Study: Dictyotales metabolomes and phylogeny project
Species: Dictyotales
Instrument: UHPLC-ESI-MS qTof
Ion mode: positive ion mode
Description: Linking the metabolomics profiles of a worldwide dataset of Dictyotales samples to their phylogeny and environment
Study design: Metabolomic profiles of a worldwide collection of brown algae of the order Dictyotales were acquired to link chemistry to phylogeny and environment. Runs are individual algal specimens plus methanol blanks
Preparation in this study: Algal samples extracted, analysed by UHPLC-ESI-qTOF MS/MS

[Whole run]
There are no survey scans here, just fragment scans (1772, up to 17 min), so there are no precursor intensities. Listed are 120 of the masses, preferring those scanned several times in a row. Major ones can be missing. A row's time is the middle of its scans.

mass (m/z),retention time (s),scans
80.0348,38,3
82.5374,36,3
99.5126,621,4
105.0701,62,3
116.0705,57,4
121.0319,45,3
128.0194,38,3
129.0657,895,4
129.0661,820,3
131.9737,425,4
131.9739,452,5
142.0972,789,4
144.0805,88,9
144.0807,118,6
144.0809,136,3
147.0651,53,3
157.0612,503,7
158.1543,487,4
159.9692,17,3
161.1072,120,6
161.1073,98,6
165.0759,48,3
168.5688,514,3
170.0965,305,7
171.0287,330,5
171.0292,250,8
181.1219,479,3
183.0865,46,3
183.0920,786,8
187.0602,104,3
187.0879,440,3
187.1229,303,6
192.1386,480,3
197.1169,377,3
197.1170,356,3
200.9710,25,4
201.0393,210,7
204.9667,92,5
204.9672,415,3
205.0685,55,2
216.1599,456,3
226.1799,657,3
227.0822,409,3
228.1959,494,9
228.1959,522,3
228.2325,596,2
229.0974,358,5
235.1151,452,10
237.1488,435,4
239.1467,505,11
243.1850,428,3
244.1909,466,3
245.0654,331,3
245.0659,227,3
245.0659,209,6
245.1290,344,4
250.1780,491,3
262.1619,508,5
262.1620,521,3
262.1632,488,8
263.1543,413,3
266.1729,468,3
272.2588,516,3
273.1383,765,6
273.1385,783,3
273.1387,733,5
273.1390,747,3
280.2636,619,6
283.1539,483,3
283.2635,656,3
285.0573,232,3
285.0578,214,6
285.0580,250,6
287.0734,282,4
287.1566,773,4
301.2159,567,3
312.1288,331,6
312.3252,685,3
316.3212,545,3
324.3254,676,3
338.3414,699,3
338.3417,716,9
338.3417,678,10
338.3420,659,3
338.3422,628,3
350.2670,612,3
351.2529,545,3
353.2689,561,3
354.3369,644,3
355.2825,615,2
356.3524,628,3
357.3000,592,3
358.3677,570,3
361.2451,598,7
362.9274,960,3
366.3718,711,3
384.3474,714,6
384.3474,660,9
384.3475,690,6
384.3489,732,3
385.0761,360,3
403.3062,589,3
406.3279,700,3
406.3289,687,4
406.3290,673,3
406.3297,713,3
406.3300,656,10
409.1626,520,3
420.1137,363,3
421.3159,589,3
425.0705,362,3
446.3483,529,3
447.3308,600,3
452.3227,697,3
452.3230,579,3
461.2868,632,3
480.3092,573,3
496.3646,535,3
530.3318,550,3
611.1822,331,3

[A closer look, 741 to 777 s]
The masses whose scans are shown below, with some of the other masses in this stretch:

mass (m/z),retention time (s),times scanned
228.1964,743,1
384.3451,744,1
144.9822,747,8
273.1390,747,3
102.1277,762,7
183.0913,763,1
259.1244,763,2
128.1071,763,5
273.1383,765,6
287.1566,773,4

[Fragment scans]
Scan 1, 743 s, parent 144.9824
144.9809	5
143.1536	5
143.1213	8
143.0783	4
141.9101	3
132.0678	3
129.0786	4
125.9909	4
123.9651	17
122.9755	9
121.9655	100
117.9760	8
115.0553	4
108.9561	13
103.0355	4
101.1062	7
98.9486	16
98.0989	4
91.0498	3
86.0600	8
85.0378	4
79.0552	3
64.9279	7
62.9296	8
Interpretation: Likely inorganic or metal-containing ion. Estimated probability 0.80.

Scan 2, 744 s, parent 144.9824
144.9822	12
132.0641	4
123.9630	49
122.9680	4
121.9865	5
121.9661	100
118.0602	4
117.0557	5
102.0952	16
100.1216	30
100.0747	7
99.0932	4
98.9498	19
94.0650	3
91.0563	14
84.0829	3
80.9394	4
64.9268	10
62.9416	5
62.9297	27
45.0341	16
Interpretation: Likely inorganic or metal-containing ion. Estimated probability 0.80.

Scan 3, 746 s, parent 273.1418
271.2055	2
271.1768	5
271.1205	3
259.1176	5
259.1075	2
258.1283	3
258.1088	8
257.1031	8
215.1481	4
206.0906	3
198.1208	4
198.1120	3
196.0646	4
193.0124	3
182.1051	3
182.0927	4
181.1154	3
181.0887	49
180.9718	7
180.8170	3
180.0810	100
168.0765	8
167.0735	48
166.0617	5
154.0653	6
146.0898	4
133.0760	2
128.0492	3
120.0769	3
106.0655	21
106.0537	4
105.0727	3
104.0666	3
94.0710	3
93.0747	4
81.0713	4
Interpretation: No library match. Formula candidates: C16H21N2S+, score 0.38. Fragments with one fitting formula: 106.0655 C7H8N+.

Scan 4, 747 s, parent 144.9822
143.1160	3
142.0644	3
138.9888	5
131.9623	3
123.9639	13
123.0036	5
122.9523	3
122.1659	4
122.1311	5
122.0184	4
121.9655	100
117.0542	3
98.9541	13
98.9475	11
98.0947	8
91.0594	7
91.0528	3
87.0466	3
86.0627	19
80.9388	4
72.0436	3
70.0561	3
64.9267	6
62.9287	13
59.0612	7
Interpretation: Tentative composition C2H7ClO3P+. This scan alone may not settle the call. Much of the strong signal is not assigned to this ion.

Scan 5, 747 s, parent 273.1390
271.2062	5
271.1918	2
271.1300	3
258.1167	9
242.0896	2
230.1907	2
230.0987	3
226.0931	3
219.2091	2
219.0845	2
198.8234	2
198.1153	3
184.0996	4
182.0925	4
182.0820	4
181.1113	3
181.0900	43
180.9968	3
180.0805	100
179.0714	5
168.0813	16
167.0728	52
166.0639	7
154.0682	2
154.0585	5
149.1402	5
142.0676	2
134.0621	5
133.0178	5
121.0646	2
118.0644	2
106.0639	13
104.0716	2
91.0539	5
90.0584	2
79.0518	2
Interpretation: C19H17N2+; most likely C19H16N2 as [M+H]+. No structure assigned. This scan alone may not settle the call. Estimated probability 0.74.
Assigned peaks: 180.0805: C13H10N+ (C6H7N lost); 168.0813: C12H10N+; 167.0728: C12H9N+•; 91.0539: C7H7+

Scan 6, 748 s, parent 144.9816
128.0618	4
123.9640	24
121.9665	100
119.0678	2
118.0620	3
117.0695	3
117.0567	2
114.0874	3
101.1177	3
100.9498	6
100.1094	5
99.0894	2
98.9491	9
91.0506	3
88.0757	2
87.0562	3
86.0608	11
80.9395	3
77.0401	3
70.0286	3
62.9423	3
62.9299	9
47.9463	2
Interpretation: Likely inorganic or metal-containing ion. Estimated probability 0.80.

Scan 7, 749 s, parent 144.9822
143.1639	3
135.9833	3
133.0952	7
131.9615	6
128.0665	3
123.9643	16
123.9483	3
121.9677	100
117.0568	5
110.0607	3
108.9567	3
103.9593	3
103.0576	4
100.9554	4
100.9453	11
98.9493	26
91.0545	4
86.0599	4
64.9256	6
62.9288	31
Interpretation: Likely inorganic or metal-containing ion. Estimated probability 0.80.

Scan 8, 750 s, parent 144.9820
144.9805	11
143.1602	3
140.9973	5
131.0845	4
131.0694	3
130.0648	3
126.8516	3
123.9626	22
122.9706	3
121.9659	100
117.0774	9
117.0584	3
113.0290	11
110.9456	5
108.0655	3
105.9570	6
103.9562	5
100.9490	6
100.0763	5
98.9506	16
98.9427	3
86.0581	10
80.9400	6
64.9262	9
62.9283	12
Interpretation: Likely inorganic or metal-containing ion. Estimated probability 0.80.

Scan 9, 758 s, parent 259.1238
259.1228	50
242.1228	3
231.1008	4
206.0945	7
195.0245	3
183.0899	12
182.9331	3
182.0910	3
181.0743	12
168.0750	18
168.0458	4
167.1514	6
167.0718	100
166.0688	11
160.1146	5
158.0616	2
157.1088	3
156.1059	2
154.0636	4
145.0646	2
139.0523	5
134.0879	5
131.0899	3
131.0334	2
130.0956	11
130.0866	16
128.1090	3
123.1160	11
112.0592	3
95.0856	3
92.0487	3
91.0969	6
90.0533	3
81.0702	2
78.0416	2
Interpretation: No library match. No formula scored well. Fragments with one fitting formula: 130.0866 C6H12NO2+.

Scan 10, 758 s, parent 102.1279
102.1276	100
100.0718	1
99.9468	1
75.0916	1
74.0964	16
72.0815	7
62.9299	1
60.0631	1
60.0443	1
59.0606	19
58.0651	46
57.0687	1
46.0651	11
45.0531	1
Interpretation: [M+H]+ of C6H15N, probably Triethylamine, CCN(CC)CC. Estimated probability 0.82.
Candidates for C6H15N [M+H]+, with the chance of each: Triethylamine, CCN(CC)CC, p=0.82; other, p=0.18
Assigned peaks: 102.1276: C6H16N+ precursor; 74.0964: C4H12N+ (C2H4 lost); 72.0815: C4H10N+ (C2H6 lost); 58.0651: C3H8N+ (C3H8 lost); 46.0651: C2H8N+ (C4H8 lost)

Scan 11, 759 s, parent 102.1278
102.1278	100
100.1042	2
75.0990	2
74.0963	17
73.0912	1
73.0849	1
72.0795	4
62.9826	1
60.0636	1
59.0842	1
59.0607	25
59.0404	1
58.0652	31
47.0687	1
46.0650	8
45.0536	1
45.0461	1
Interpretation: Tentative composition C6H16N+. The call may need more than this one scan. Estimated probability 0.74.
Candidates for C6H15N [M+H]+, with the chance of each: Triethylamine, CCN(CC)CC, p=0.52; other, p=0.48
Assigned peaks: 102.1278: C6H16N+ precursor; 74.0963: C4H12N+ (C2H4 lost); 58.0652: C3H8N+ (C3H8 lost); 46.0650: C2H8N+ (C4H8 lost)

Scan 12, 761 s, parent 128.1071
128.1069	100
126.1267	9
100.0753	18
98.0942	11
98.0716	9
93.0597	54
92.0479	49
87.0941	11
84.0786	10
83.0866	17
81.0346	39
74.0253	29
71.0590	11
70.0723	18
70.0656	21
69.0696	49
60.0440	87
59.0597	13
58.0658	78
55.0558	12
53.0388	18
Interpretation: Tentative composition C7H14NO+.

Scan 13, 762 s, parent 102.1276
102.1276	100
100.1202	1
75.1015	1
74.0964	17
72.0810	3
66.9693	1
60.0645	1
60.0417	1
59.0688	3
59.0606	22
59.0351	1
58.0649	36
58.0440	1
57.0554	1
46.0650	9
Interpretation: [M+H]+ of C6H15N, probably Triethylamine, CCN(CC)CC. Estimated probability 0.82.
Candidates for C6H15N [M+H]+, with the chance of each: Triethylamine, CCN(CC)CC, p=0.82; other, p=0.18
Assigned peaks: 74.0964: C4H12N+ (C2H4 lost); 72.0810: C4H10N+ (C2H6 lost); 58.0649: C3H8N+ (C3H8 lost); 46.0650: C2H8N+ (C4H8 lost)

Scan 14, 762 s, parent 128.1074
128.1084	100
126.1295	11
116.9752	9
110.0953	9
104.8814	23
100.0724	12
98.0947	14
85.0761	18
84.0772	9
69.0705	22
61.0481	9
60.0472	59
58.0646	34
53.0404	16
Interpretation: The ion is C7H14NO+. This scan alone may not settle the call.

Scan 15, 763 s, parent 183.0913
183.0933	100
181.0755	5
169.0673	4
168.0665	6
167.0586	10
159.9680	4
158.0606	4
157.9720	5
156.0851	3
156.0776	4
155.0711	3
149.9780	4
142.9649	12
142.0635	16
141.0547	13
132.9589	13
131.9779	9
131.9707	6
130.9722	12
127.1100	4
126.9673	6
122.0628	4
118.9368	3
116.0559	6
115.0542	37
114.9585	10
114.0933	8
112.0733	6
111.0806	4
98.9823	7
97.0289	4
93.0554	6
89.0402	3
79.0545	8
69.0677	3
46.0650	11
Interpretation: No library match. No formula scored well. Fragments with one fitting formula: 168.0665 C8H10NO3+, 155.0711 C8H11O3+, 115.0542 C9H7+, 79.0545 C6H7+, 46.0650 C2H8N+.

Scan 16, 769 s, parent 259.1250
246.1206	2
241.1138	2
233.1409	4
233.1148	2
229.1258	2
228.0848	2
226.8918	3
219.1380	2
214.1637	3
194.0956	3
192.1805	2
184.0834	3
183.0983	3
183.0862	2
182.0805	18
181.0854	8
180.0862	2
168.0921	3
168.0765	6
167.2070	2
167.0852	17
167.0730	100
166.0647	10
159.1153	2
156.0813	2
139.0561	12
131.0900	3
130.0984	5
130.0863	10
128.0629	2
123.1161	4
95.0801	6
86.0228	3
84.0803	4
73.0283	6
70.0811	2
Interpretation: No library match. Formula candidates: C15H19N2S+, score 0.18. Fragments with one fitting formula: 73.0283 C3H5O2+.

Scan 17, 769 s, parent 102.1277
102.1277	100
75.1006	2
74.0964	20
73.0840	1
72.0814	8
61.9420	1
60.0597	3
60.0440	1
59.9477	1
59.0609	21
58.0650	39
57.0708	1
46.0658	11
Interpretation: [M+H]+ of C6H15N, probably Triethylamine, CCN(CC)CC. Estimated probability 0.82.
Candidates for C6H15N [M+H]+, with the chance of each: Triethylamine, CCN(CC)CC, p=0.82; other, p=0.18
Assigned peaks: 102.1277: C6H16N+ precursor; 74.0964: C4H12N+ (C2H4 lost); 72.0814: C4H10N+ (C2H6 lost); 58.0650: C3H8N+ (C3H8 lost); 46.0658: C2H8N+ (C4H8 lost)

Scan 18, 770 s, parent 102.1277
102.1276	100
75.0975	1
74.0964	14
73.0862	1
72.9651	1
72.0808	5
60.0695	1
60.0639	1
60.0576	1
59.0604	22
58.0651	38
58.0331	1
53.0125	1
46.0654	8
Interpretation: [M+H]+ of C6H15N, probably Triethylamine, CCN(CC)CC. Estimated probability 0.82.
Candidates for C6H15N [M+H]+, with the chance of each: Triethylamine, CCN(CC)CC, p=0.82; other, p=0.18
Assigned peaks: 102.1276: C6H16N+ precursor; 74.0964: C4H12N+ (C2H4 lost); 72.0808: C4H10N+ (C2H6 lost); 58.0651: C3H8N+ (C3H8 lost); 46.0654: C2H8N+ (C4H8 lost)

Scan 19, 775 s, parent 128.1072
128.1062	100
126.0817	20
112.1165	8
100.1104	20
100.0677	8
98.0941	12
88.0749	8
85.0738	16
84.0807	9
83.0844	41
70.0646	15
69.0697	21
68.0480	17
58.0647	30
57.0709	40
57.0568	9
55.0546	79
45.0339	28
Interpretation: The ion is C7H14NO+. Estimated probability 0.94.
Candidates, with the chance of each: 2-Aminoheptanoic acid, CCCCCC(N)C(=O)O as [M+H-H2O]+, p=0.28; 3-pentan-2-ylaziridin-2-one, CCCC(C)C1NC1=O as [M+H]+, p=0.08; N-Cyclohexylformamide, O=CNC1CCCCC1 as [M+H]+, p=0.04; other, p=0.60
Assigned peaks: 128.1062: C7H14NO+ precursor; 88.0749: C4H10NO+ (C3H4 lost); 84.0807: C5H10N+ (C2H4O lost); 70.0646: C4H8N+ (C3H6O lost); 69.0697: C5H9+ (C2H5NO lost); 58.0647: C3H8N+ (C4H6O lost); 57.0709: C4H9+ (C3H5NO lost); 55.0546: C4H7+ (C3H7NO lost); 45.0339: C2H5O+ (C5H9N lost)

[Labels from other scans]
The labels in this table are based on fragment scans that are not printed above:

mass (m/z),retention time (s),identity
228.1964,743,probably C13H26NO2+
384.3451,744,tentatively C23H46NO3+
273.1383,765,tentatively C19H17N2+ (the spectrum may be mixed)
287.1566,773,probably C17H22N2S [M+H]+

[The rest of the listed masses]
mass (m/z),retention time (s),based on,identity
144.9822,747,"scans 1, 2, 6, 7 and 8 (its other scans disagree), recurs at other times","probably an inorganic or metal-containing ion (perhaps background, or a peak's tail)"
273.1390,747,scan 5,probably C19H16N2 [M+H]+
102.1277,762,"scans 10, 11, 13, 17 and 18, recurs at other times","likely Triethylamine, C6H15N [M+H]+, usually a lab contaminant (perhaps background, or a peak's tail)"
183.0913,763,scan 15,unassigned
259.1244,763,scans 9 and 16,unassigned
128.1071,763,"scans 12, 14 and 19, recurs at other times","tentatively C7H14NO+ (perhaps background, or a peak's tail)"